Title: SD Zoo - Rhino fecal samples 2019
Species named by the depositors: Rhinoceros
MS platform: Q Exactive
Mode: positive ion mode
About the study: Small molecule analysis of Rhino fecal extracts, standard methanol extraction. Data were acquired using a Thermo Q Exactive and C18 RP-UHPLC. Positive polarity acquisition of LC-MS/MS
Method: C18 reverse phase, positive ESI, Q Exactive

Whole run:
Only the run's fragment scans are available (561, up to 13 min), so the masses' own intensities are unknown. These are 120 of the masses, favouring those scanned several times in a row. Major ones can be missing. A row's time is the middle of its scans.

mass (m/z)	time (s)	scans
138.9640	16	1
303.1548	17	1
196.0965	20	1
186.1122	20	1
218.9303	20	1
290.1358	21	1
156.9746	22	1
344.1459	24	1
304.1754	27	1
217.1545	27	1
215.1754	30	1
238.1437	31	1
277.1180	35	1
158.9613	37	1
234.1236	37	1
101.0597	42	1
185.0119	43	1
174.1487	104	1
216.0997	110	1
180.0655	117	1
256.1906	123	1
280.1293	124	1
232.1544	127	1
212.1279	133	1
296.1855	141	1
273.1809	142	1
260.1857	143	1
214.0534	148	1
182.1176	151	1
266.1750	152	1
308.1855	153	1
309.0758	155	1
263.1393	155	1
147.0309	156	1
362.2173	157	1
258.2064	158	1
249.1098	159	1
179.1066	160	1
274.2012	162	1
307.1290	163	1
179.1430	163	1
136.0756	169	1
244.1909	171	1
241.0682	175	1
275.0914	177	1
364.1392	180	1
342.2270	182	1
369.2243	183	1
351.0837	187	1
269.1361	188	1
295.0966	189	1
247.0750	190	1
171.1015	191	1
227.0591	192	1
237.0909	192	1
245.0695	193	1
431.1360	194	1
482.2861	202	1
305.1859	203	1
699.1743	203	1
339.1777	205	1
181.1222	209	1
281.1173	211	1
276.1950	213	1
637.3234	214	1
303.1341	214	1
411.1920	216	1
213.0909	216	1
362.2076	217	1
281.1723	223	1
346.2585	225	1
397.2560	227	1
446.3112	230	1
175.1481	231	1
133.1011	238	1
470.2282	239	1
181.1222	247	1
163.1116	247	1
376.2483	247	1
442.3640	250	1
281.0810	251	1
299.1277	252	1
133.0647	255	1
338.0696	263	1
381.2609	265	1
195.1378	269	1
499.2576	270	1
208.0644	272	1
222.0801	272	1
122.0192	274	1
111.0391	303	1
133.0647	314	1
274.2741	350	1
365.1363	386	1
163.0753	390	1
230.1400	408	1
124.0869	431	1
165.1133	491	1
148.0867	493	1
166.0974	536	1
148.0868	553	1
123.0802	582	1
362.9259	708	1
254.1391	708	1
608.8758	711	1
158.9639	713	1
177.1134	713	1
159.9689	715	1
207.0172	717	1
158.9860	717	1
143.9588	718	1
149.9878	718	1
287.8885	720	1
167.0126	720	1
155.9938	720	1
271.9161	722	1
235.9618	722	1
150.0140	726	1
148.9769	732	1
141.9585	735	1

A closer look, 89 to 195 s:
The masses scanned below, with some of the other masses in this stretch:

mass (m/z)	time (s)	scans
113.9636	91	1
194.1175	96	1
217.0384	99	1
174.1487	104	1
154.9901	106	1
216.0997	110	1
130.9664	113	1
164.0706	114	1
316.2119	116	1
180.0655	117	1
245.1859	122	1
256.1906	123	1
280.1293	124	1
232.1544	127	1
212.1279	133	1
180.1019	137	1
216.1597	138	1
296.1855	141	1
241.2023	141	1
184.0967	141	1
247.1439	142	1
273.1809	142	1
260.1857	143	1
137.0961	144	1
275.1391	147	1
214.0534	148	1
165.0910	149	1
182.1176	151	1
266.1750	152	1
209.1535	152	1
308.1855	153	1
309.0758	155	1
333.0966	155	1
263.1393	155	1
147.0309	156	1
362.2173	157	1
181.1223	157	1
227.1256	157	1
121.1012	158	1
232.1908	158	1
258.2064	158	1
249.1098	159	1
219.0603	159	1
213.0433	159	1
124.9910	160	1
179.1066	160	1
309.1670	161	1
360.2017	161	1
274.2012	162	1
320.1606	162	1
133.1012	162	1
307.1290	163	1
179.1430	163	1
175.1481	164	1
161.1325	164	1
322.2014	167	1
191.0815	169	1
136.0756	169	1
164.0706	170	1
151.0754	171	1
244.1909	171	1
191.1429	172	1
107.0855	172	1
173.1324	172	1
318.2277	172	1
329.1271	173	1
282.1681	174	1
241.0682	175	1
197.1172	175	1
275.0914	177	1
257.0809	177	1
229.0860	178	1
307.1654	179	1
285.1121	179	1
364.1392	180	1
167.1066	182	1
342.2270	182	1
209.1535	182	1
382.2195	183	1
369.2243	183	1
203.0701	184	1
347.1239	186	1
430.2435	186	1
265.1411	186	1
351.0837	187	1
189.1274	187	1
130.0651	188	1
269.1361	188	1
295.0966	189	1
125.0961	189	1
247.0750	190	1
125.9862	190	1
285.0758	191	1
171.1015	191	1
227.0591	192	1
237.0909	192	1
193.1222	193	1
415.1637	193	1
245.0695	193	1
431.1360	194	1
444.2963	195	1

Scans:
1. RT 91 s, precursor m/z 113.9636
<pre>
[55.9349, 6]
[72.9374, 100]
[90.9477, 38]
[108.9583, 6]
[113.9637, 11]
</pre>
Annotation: Reads as inorganic or metal-containing ion. (p = 0.80)

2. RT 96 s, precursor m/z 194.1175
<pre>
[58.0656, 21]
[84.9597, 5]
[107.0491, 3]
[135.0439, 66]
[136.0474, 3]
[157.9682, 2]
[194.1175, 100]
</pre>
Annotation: [M]+ of C11H16NO2; best candidate, uncertain: (4-carboxyphenyl)methyl-trimethylazanium, C[N+](C)(C)Cc1ccc(C(=O)O)cc1. (p = 0.57).
Chance of each structure for C11H16NO2 [M]+: (4-carboxyphenyl)methyl-trimethylazanium, C[N+](C)(C)Cc1ccc(C(=O)O)cc1 0.57; (3-carboxyphenyl)methyl-trimethylazanium, C[N+](C)(C)Cc1cccc(C(=O)O)c1 0.06; other 0.37
Peak assignments: 194.1175 C11H16NO2+ precursor; 135.0439 C8H7O2+ loss of C3H9N; 107.0491 C7H7O+ loss of C4H9NO; 58.0656 C3H8N+

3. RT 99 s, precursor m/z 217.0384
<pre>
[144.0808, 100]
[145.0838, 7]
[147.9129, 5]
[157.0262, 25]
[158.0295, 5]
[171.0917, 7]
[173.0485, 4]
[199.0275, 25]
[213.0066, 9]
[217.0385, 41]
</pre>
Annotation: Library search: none. No confident formula. Mass differences fit H2O to 199.0275.

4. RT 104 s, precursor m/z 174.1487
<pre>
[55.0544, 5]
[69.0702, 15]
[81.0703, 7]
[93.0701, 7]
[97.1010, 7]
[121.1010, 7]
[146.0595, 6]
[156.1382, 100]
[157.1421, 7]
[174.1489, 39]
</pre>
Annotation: [M+H]+ of C9H19NO2; best candidate, uncertain: 9-aminononanoic acid, NCCCCCCCCC(=O)O. (p = 0.65).
Chance of each structure for C9H19NO2 [M+H]+: 9-aminononanoic acid, NCCCCCCCCC(=O)O 0.65; other 0.35
Peak assignments: 174.1489 C9H20NO2+ precursor; 156.1382 C9H18NO+ loss of H2O; 121.1010 C9H13+ loss of 2 H2O + NH3; 97.1010 C7H13+ loss of C2H7NO2; 93.0701 C7H9+; 81.0703 C6H9+; 69.0702 C5H9+; 55.0544 C4H7+

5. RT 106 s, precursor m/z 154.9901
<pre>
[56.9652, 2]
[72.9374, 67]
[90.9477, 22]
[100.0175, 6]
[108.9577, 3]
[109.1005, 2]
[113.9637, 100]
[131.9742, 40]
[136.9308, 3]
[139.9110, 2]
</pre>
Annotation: Reads as inorganic or metal-containing ion. (p = 0.80)

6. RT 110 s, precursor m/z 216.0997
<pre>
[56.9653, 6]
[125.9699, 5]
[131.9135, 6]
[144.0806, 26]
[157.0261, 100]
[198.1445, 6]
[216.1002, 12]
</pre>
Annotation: C11H15NNaO2+; most likely C11H15NO2 as [M+Na]+. No structure assigned. A better scan would help confirm this. (p = 0.77).
Peak assignments: 216.1002 C11H15NNaO2+ precursor; 157.0261 C8H6NaO2+ loss of C3H9N; 144.0806 C10H10N+

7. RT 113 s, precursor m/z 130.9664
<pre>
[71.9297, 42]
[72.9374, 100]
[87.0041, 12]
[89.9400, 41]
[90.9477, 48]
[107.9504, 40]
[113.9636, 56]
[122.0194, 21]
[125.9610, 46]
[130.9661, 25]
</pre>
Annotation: Reads as inorganic or metal-containing ion. (p = 0.80)

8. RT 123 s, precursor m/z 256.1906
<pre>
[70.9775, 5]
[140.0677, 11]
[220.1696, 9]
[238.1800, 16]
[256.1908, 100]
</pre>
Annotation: The ion is C14H26NO3+. (p = 0.93).
Chance of each structure for C14H25NO3 [M+H]+: C=C(C)C1CCC(C)(O)C([N+]2([O-])CCOCC2)C1 0.17; 3-[(3S,4S)-3-hydroxy-4,5-dimethyl-2-oxohexyl]azepan-2-one, CC(C)C(C)C(O)C(=O)CC1CCCCNC1=O 0.04; other 0.79
Peak assignments: 256.1908 C14H26NO3+ precursor; 238.1800 C14H24NO2+ loss of H2O; 220.1696 C14H22NO+ loss of 2 H2O

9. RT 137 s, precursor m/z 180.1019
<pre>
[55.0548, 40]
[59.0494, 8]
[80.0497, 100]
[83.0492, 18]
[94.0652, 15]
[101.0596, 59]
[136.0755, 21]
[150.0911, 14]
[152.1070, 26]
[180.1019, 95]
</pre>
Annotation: The ion is C10H14NO2+. (p = 1.00).
Chance of each structure for C10H14NO2 [M]+: carboxybutylpyridinium, O=C(O)CCCC[n+]1ccccc1 0.13; other 0.87
Peak assignments: 180.1019 C10H14NO2+ precursor; 152.1070 C9H14NO+ loss of CO; 150.0911 C9H12NO+ loss of CH2O; 136.0755 C8H10NO+ loss of C2H4O; 101.0596 C5H9O2+ loss of C5H5N; 94.0652 C6H8N+ loss of C4H6O2; 83.0492 C5H7O+ loss of C5H7NO; 80.0497 C5H6N+; 59.0494 C3H7O+; 55.0548 C4H7+

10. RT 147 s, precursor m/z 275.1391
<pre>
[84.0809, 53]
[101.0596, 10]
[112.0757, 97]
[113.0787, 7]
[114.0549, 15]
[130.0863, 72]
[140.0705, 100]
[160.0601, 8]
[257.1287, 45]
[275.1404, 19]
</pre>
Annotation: C15H19N2O3+; most likely C15H18N2O3 as [M+H]+. No structure assigned. (p = 0.96).
Chance of each structure for C15H18N2O3 [M+H]+: O=C(O)CCCCNCC(=O)c1c[nH]c2ccccc12 (in silico) 0.10; other 0.90
Peak assignments: 275.1404 C15H19N2O3+ precursor; 257.1287 C15H17N2O2+ loss of H2O; 140.0705 C7H10NO2+; 130.0863 C6H12NO2+; 114.0549 C5H8NO2+; 112.0757 C6H10NO+; 101.0596 C5H9O2+; 84.0809 C5H10N+

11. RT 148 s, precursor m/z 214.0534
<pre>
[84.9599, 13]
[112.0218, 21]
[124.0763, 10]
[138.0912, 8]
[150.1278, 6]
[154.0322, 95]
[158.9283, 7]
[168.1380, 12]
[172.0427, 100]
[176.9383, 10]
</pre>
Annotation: C9H12NO3S+; most likely C9H11NO3S as [M+H]+. No structure assigned. (p = 0.91).
Peak assignments: 172.0427 C7H10NO2S+ loss of C2H2O; 154.0322 C7H8NOS+ loss of C2H4O2; 138.0912 C8H12NO+ loss of CO2S; 124.0763 C7H10NO+ loss of C2H2O2S; 112.0218 C5H6NS+

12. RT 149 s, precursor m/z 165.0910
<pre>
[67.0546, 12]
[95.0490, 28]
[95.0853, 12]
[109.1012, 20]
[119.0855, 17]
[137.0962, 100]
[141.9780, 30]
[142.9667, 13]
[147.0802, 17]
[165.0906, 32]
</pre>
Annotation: The ion is C10H13O2+. (p = 1.00).
Peak assignments: 165.0906 C10H13O2+ precursor; 147.0802 C10H11O+ loss of H2O; 137.0962 C9H13O+ loss of CO; 119.0855 C9H11+ loss of CH2O2; 109.1012 C8H13+ loss of C2O2; 95.0853 C7H11+ loss of C3H2O2; 95.0490 C6H7O+ loss of C4H6O; 67.0546 C5H7+ loss of C5H6O2

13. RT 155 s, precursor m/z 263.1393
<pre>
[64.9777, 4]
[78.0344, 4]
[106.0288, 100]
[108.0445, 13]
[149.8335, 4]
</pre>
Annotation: C14H19N2O3+; most likely C14H18N2O3 as [M+H]+. No structure assigned. (p = 1.00). Class: Pyridines and derivatives.
Chance of each structure for C14H18N2O3 [M+H]+: 3-[1-(pyridine-3-carbonyl)piperidin-3-yl]propanoic acid, O=C(O)CCC1CCCN(C(=O)c2cccnc2)C1 0.23; 3-[1-(pyridine-3-carbonyl)piperidin-4-yl]propanoic acid, O=C(O)CCC1CCN(C(=O)c2cccnc2)CC1 0.06; other 0.71
Peak assignments: 108.0445 C6H6NO+; 106.0288 C6H4NO+; 78.0344 C5H4N+

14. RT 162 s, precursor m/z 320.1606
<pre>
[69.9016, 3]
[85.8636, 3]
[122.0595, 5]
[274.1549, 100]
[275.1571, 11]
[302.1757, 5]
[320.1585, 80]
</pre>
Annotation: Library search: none. Ranked ion formulas (unconfirmed): C16H22N3O4+ 0.93. If right, neutral C16H21N3O4, [M+H]+. If C16H22N3O4+: peaks explained: 274.1549 C15H20N3O2+, 122.0595 C7H8NO+. Mass differences fit CH2O2 to 274.1549.

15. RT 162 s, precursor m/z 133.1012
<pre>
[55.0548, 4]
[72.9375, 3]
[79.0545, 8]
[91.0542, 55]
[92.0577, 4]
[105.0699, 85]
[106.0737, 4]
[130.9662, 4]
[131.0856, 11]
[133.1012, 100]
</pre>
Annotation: The ion is C10H13+. (p = 1.00).
Peak assignments: 133.1012 C10H13+ precursor; 105.0699 C8H9+ loss of C2H4; 91.0542 C7H7+ loss of C3H6; 79.0545 C6H7+ loss of C4H6; 55.0548 C4H7+ loss of C6H6

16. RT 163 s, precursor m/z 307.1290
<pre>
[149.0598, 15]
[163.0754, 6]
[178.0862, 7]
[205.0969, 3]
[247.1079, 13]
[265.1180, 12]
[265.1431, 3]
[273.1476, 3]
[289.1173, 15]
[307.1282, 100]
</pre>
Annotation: Best ion formula, uncertain: C15H19N2O5+. (p = 0.84).
Peak assignments: 307.1282 C15H19N2O5+ precursor; 289.1173 C15H17N2O4+ loss of H2O; 265.1180 C13H17N2O4+ loss of C2H2O; 247.1079 C13H15N2O3+ loss of C2H4O2; 205.0969 C11H13N2O2+; 178.0862 C10H12NO2+; 163.0754 C10H11O2+; 149.0598 C9H9O2+

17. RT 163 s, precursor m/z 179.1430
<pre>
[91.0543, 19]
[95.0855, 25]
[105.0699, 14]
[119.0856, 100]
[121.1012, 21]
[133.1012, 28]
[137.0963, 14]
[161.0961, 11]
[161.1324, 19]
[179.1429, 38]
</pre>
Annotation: The ion is C12H19O+. (p = 1.00).
Peak assignments: 179.1429 C12H19O+ precursor; 161.1324 C12H17+ loss of H2O; 137.0963 C9H13O+ loss of C3H6; 133.1012 C10H13+ loss of C2H6O; 121.1012 C9H13+ loss of C3H6O; 119.0856 C9H11+ loss of C3H8O; 105.0699 C8H9+ loss of C4H10O; 95.0855 C7H11+ loss of C5H8O; 91.0543 C7H7+ loss of C5H12O

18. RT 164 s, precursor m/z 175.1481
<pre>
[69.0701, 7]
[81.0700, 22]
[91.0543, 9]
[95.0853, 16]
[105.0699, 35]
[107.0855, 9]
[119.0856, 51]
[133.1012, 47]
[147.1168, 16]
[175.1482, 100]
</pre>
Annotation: The ion is C13H19+. (p = 1.00).
Chance of each structure for C13H20O [M+H-H2O]+: 2,5,5-trimethyl-1,3,6,7-tetrahydronaphthalen-2-ol, CC1(O)CC=C2C(=CCCC2(C)C)C1 0.12; CC1=CC2=CC(O)CC(C)(C)C2CC1 (in silico) 0.03; other 0.85
Peak assignments: 175.1482 C13H19+ precursor; 147.1168 C11H15+ loss of C2H4; 133.1012 C10H13+ loss of C3H6; 119.0856 C9H11+ loss of C4H8; 107.0855 C8H11+ loss of C5H8; 105.0699 C8H9+ loss of C5H10; 95.0853 C7H11+ loss of C6H8; 91.0543 C7H7+ loss of C6H12; 81.0700 C6H9+ loss of C7H10; 69.0701 C5H9+

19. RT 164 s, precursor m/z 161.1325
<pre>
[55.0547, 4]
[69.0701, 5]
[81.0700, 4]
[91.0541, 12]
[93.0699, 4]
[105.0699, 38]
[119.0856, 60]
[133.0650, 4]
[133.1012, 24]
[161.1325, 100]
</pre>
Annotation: The ion is C12H17+. (p = 0.99).
Peak assignments: 161.1325 C12H17+ precursor; 133.1012 C10H13+ loss of C2H4; 119.0856 C9H11+ loss of C3H6; 105.0699 C8H9+ loss of C4H8; 93.0699 C7H9+ loss of C5H8; 91.0541 C7H7+ loss of C5H10; 81.0700 C6H9+ loss of C6H8; 69.0701 C5H9+ loss of C7H8; 55.0547 C4H7+

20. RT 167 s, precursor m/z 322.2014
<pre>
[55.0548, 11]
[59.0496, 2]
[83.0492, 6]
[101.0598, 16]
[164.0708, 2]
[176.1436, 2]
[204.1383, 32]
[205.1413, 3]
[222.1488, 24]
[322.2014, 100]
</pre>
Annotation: The ion is C18H28NO4+. (p = 1.00).
Peak assignments: 322.2014 C18H28NO4+ precursor; 222.1488 C13H20NO2+; 204.1383 C13H18NO+; 176.1436 C12H18N+; 164.0708 C9H10NO2+; 101.0598 C5H9O2+; 83.0492 C5H7O+; 59.0496 C3H7O+; 55.0548 C4H7+

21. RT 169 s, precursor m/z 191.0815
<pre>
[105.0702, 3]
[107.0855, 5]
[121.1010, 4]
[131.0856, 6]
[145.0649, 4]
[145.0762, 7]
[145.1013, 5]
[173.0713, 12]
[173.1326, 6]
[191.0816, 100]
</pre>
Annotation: The ion is C10H11N2O2+. (p = 0.95).
Peak assignments: 191.0816 C10H11N2O2+ precursor; 173.0713 C10H9N2O+ loss of H2O; 145.0762 C9H9N2+ loss of CH2O2; 107.0855 C8H11+ loss of C2N2O2; 105.0702 C8H9+ loss of C2H2N2O2

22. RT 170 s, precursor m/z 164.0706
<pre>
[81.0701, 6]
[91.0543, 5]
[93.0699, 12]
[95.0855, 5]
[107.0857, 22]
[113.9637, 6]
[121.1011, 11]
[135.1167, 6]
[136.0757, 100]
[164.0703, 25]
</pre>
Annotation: The ion is C9H10NO2+. (p = 0.98).
Chance of each structure for C9H11NO3 [M+H-H2O]+: Tyrosine, NC(Cc1ccc(O)cc1)C(=O)O 0.15; 2-(2-imino-6-oxocyclohexylidene)propanoic acid, CC(C(=O)O)=C1C(=N)CCCC1=O 0.05; CC(=O)c1c(CO)cnc(C)c1O 0.04; 3-Hydroxyphenylalanine, NC(Cc1cccc(O)c1)C(=O)O 0.03; other 0.73
Peak assignments: 164.0703 C9H10NO2+ precursor; 136.0757 C8H10NO+ loss of CO; 93.0699 C7H9+ loss of C2HNO2; 91.0543 C7H7+ loss of C2H3NO2; 81.0701 C6H9+ loss of C3HNO2

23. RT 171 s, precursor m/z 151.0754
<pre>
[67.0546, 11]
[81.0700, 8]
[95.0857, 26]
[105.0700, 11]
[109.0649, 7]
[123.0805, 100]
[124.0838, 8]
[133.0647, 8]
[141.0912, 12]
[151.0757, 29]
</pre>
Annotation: The ion is C9H11O2+. (p = 1.00).
Peak assignments: 151.0757 C9H11O2+ precursor; 133.0647 C9H9O+ loss of H2O; 123.0805 C8H11O+ loss of CO; 109.0649 C7H9O+ loss of C2H2O; 105.0700 C8H9+ loss of CH2O2; 95.0857 C7H11+ loss of C2O2; 81.0700 C6H9+ loss of C3H2O2; 67.0546 C5H7+ loss of C4H4O2

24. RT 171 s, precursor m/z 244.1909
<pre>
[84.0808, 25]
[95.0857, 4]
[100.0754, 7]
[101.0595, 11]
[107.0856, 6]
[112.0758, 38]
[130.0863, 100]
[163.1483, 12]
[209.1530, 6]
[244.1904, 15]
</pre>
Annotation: C13H26NO3+; most likely C13H25NO3 as [M+H]+. No structure assigned. (p = 0.89).
Peak assignments: 244.1904 C13H26NO3+ precursor; 209.1530 C13H21O2+ loss of H2O + NH3; 163.1483 C12H19+; 130.0863 C6H12NO2+; 112.0758 C6H10NO+; 107.0856 C8H11+; 101.0595 C5H9O2+; 100.0754 C5H10NO+; 95.0857 C7H11+; 84.0808 C5H10N+

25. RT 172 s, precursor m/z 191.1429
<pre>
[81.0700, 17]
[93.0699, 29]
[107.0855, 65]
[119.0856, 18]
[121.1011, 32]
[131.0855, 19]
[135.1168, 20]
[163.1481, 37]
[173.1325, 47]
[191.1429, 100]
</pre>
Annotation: The ion is C13H19O+. (p = 1.00).
Peak assignments: 191.1429 C13H19O+ precursor; 173.1325 C13H17+ loss of H2O; 163.1481 C12H19+ loss of CO; 135.1168 C10H15+ loss of C3H4O; 131.0855 C10H11+ loss of C3H8O; 121.1011 C9H13+ loss of C4H6O; 119.0856 C9H11+ loss of C4H8O; 107.0855 C8H11+ loss of C5H8O; 93.0699 C7H9+ loss of C6H10O; 81.0700 C6H9+

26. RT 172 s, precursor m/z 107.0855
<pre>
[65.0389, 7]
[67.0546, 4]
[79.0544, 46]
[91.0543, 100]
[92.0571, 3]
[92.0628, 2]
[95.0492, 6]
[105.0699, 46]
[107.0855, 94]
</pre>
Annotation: The ion is C8H11+. (p = 1.00).
Peak assignments: 107.0855 C8H11+ precursor; 91.0543 C7H7+ loss of CH4; 79.0544 C6H7+ loss of C2H4; 67.0546 C5H7+ loss of C3H4; 65.0389 C5H5+ loss of C3H6

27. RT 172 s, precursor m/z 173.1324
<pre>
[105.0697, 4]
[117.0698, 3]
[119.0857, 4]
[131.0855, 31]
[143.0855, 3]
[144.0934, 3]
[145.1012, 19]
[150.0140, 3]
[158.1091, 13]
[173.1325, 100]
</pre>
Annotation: The ion is C13H17+. (p = 1.00).
Peak assignments: 173.1325 C13H17+ precursor; 158.1091 C12H14+•; 145.1012 C11H13+ loss of C2H4; 144.0934 C11H12+•; 143.0855 C11H11+ loss of C2H6; 131.0855 C10H11+ loss of C3H6; 119.0857 C9H11+ loss of C4H6; 117.0698 C9H9+ loss of C4H8; 105.0697 C8H9+ loss of C5H8

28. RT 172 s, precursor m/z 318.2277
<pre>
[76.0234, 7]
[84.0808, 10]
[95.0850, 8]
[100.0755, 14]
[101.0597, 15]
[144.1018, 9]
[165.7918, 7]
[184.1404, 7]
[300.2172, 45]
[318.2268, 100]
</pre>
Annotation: C16H32NO5+; most likely C16H31NO5 as [M+H]+. No structure assigned. (p = 0.90).
Peak assignments: 318.2268 C16H32NO5+ precursor; 300.2172 C16H30NO4+ loss of H2O; 144.1018 C7H14NO2+; 101.0597 C5H9O2+; 100.0755 C5H10NO+; 95.0850 C7H11+; 84.0808 C5H10N+

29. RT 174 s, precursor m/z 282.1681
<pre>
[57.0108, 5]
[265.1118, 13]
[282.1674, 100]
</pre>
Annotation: Best ion formula, uncertain: C13H25NNaO4+. Another ion of the same compound would help confirm this.

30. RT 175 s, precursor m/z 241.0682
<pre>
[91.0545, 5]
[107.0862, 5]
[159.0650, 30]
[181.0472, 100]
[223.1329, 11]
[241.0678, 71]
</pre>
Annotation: Best structure, with high confidence: triacetin, CC(=O)OCC(COC(C)=O)OC(C)=O (C9H14O6, [M+Na]+). (p = 0.92). Class: Glycerolipids.
Chance of each structure for C9H14O6 [M+Na]+: triacetin, CC(=O)OCC(COC(C)=O)OC(C)=O 0.92; other 0.08
Peak assignments: 241.0678 C9H14NaO6+ precursor; 181.0472 C7H10NaO4+ loss of C2H4O2; 159.0650 C7H11O4+ loss of C2H3NaO2; 91.0545 C7H7+

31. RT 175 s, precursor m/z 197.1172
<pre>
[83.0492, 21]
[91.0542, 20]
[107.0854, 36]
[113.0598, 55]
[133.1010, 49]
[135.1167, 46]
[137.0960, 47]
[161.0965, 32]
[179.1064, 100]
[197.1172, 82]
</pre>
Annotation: C11H17O3+; most likely C11H16O3 as [M+H]+. No structure assigned. (p = 0.73).
Peak assignments: 197.1172 C11H17O3+ precursor; 179.1064 C11H15O2+ loss of H2O; 161.0965 C11H13O+ loss of 2 H2O; 137.0960 C9H13O+ loss of C2H4O2; 135.1167 C10H15+ loss of CH2O3; 133.1010 C10H13+ loss of CH2O2 + H2O; 113.0598 C6H9O2+ loss of C5H8O; 107.0854 C8H11+ loss of C3H6O3; 91.0542 C7H7+; 83.0492 C5H7O+

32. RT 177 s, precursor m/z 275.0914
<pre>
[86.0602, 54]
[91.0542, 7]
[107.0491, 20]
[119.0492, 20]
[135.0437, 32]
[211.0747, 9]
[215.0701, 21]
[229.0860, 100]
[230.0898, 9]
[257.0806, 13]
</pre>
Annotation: C15H15O5+; most likely C15H14O5 as [M+H]+. No structure assigned. (p = 0.99). Class: Stilbenes.
Peak assignments: 257.0806 C15H13O4+ loss of H2O; 229.0860 C14H13O3+ loss of CH2O2; 215.0701 C13H11O3+ loss of C2H4O2; 211.0747 C14H11O2+ loss of CH2O2 + H2O; 135.0437 C8H7O2+; 119.0492 C8H7O+; 107.0491 C7H7O+; 91.0542 C7H7+

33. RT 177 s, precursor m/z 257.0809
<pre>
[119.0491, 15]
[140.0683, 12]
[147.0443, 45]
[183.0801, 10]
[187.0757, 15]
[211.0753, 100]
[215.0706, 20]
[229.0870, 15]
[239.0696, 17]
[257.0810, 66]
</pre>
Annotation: Elutes with scan 32, and together they fit one molecule, C15H14O5, as [M+H]+ there and [M+H-H2O]+ here. The ion is then C15H13O4+.
Peak assignments: 257.0810 C15H13O4+ precursor; 239.0696 C15H11O3+ loss of H2O; 215.0706 C13H11O3+ loss of C2H2O; 211.0753 C14H11O2+ loss of CH2O2; 187.0757 C12H11O2+ loss of C3H2O2; 183.0801 C13H11O+ loss of C2H2O3; 147.0443 C9H7O2+; 119.0491 C8H7O+

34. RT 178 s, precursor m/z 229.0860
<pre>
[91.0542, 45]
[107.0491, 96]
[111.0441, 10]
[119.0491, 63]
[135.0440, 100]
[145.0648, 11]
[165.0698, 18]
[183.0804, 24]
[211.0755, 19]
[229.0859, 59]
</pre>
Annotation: The ion is C14H13O3+. (p = 1.00). Class: Stilbenes.
Peak assignments: 229.0859 C14H13O3+ precursor; 211.0755 C14H11O2+ loss of H2O; 183.0804 C13H11O+ loss of CH2O2; 165.0698 C13H9+ loss of CH2O2 + H2O; 145.0648 C10H9O+ loss of C4H4O2; 135.0440 C8H7O2+ loss of C6H6O; 119.0491 C8H7O+; 111.0441 C6H7O2+; 107.0491 C7H7O+; 91.0542 C7H7+

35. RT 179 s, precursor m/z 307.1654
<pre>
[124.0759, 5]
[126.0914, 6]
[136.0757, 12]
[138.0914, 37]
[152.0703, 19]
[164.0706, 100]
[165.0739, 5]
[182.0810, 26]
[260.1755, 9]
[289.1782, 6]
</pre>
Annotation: The ion is C16H23N2O4+. (p = 0.99).
Peak assignments: 182.0810 C9H12NO3+; 164.0706 C9H10NO2+; 152.0703 C8H10NO2+; 138.0914 C8H12NO+; 136.0757 C8H10NO+; 126.0914 C7H12NO+; 124.0759 C7H10NO+

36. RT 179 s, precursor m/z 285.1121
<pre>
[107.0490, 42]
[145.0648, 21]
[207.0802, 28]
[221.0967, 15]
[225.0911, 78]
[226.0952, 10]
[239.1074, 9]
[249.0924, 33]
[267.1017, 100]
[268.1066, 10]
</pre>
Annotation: C17H17O4+; most likely C17H16O4 as [M+H]+. No structure assigned. (p = 0.96).
Peak assignments: 267.1017 C17H15O3+ loss of H2O; 239.1074 C16H15O2+ loss of CH2O2; 225.0911 C15H13O2+ loss of C2H4O2; 221.0967 C16H13O+ loss of CH2O2 + H2O; 207.0802 C15H11O+ loss of C2H6O3; 145.0648 C10H9O+; 107.0490 C7H7O+

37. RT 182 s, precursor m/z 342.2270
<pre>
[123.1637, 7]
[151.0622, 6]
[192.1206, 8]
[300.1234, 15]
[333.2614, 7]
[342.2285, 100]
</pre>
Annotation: Best ion formula, uncertain: C18H32NO5+. A better scan would help confirm this.

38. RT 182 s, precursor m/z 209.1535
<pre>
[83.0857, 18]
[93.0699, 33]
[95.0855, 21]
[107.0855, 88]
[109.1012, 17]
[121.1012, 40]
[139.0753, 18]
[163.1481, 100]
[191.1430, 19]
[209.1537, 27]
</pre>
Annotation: The ion is C13H21O2+. (p = 1.00).
Peak assignments: 209.1537 C13H21O2+ precursor; 191.1430 C13H19O+ loss of H2O; 163.1481 C12H19+ loss of CH2O2; 139.0753 C8H11O2+ loss of C5H10; 121.1012 C9H13+ loss of C4H8O2; 109.1012 C8H13+; 107.0855 C8H11+; 95.0855 C7H11+; 93.0699 C7H9+; 83.0857 C6H11+

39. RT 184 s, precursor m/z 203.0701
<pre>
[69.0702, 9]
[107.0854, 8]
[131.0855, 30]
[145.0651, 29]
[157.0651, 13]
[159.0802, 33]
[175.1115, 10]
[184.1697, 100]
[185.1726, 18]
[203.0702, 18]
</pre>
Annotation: The ion is C12H11O3+.

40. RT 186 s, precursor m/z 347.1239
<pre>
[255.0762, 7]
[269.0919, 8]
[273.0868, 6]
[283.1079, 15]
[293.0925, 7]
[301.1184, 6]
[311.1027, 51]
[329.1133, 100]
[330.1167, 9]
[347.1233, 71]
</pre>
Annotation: C17H19N2O6+; most likely C17H18N2O6 as [M+H]+. No structure assigned. (p = 0.90).
Chance of each structure for C17H18N2O6 [M+H]+: O=Cc1cc(CCC(=O)O)c(Cc2[nH]c(C=O)cc2CCC(=O)O)[nH]1 0.21; other 0.79
Peak assignments: 347.1233 C17H19N2O6+ precursor; 329.1133 C17H17N2O5+ loss of H2O; 311.1027 C17H15N2O4+ loss of 2 H2O; 301.1184 C16H17N2O4+ loss of CH2O2; 293.0925 C17H13N2O3+ loss of 3 H2O; 283.1079 C16H15N2O3+ loss of CH2O2 + H2O; 273.0868 C14H13N2O4+ loss of C3H6O2; 269.0919 C15H13N2O3+ loss of C2H6O3; 255.0762 C14H11N2O3+ loss of C3H8O3

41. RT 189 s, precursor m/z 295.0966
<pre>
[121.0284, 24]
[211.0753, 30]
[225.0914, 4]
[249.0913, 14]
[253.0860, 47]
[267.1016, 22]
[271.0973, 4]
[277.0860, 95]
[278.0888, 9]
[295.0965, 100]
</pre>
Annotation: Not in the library, but it fragments like Rabelomycin (CC1(O)CC(=O)c2c(cc(O)c3c2C(=O)c2cccc(O)c2C3=O)C1) offset by -43.9898 = -CO2. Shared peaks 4, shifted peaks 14. Ion C18H15O4+, neutral C18H14O4. Treat the relationship as a lead only.
Peak assignments: 295.0965 C18H15O4+ precursor; 277.0860 C18H13O3+ loss of H2O; 253.0860 C16H13O3+ loss of C2H2O; 249.0913 C17H13O2+ loss of CH2O2; 211.0753 C14H11O2+ loss of C4H4O2; 121.0284 C7H5O2+

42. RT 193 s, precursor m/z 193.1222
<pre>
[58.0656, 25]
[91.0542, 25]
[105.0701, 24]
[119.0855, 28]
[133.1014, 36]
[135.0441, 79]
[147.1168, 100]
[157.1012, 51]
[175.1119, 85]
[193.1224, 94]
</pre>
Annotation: The ion is C12H17O2+. (p = 1.00).
Peak assignments: 193.1224 C12H17O2+ precursor; 175.1119 C12H15O+ loss of H2O; 157.1012 C12H13+ loss of 2 H2O; 147.1168 C11H15+ loss of CH2O2; 135.0441 C8H7O2+ loss of C4H10; 133.1014 C10H13+ loss of C2H4O2; 119.0855 C9H11+ loss of C3H6O2; 105.0701 C8H9+ loss of C4H8O2; 91.0542 C7H7+

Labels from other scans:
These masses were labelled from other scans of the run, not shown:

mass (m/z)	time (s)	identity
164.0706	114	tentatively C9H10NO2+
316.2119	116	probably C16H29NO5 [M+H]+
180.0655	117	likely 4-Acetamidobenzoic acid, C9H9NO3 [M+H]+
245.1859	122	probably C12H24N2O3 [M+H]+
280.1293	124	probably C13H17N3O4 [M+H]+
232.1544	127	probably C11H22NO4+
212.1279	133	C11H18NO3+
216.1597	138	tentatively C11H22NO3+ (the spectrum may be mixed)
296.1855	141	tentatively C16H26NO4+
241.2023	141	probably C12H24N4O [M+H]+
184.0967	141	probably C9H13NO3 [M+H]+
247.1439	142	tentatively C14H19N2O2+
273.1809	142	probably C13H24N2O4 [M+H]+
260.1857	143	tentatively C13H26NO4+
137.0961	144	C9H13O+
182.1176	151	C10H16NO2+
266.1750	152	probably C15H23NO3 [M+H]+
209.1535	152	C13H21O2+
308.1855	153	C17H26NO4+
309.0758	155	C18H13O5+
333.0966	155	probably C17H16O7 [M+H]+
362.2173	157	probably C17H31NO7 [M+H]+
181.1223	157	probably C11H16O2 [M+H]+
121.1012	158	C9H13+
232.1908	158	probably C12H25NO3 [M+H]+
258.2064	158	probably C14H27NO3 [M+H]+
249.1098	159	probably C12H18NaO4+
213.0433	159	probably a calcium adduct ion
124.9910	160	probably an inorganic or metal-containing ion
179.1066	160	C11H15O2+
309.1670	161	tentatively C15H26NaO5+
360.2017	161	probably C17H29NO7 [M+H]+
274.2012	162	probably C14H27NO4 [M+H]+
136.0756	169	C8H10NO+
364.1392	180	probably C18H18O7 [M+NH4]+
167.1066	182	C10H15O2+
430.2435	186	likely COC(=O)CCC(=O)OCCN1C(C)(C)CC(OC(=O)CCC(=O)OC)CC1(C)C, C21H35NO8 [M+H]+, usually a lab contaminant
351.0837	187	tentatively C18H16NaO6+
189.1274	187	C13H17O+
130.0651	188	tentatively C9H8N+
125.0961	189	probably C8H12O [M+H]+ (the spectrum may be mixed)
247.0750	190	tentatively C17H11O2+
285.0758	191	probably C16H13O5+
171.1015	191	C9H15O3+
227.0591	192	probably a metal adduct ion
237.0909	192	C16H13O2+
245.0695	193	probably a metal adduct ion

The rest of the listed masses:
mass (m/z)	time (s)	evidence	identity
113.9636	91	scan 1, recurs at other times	probably an inorganic or metal-containing ion (perhaps background, or a peak's tail)
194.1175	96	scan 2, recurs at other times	tentatively (4-carboxyphenyl)methyl-trimethylazanium, C11H16NO2 [M]+, usually a lab contaminant (perhaps background, or a peak's tail)
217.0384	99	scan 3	unlabelled
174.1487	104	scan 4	tentatively 9-aminononanoic acid, C9H19NO2 [M+H]+
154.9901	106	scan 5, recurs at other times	probably an inorganic or metal-containing ion (perhaps background, or a peak's tail)
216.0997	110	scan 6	probably C11H15NO2 [M+Na]+
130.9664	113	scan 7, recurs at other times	probably an inorganic or metal-containing ion (perhaps background, or a peak's tail)
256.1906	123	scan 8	C14H26NO3+
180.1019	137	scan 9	C10H14NO2+
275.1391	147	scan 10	probably C15H18N2O3 [M+H]+
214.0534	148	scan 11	probably C9H11NO3S [M+H]+
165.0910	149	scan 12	C10H13O2+
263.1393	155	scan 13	probably C14H18N2O3 [M+H]+
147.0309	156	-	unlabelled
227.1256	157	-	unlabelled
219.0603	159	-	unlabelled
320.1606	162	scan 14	unlabelled
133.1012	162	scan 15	C10H13+
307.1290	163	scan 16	tentatively C15H19N2O5+
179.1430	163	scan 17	C12H19O+
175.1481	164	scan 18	C13H19+
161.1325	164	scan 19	C12H17+
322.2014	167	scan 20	C18H28NO4+
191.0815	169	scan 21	C10H11N2O2+
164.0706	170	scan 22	C9H10NO2+
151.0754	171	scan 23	C9H11O2+
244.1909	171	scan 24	probably C13H25NO3 [M+H]+
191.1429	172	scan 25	C13H19O+
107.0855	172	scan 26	C8H11+
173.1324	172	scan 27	C13H17+
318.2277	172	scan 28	probably C16H31NO5 [M+H]+
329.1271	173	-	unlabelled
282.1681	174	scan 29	tentatively C13H25NNaO4+
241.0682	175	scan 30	triacetin, C9H14O6 [M+Na]+
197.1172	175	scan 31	probably C11H16O3 [M+H]+
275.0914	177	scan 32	probably C15H14O5 [M+H]+
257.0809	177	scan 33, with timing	probably [M+H-H2O]+ of the molecule that gives 275.0914 (C15H14O5)
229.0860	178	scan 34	C14H13O3+
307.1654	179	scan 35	C16H23N2O4+
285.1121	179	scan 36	probably C17H16O4 [M+H]+
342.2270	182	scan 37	tentatively C18H32NO5+
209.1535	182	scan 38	C13H21O2+
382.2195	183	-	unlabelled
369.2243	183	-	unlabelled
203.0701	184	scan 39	probably C12H11O3+
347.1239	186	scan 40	probably C17H18N2O6 [M+H]+
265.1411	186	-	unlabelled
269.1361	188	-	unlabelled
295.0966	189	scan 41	C18H15O4+
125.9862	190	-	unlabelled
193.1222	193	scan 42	C12H17O2+
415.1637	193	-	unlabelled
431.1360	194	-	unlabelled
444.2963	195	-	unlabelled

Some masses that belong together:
- At 177 s, 2 masses probably come from one molecule, C15H14O5: 275.0914 [M+H]+ and 257.0809 [M+H-H2O]+.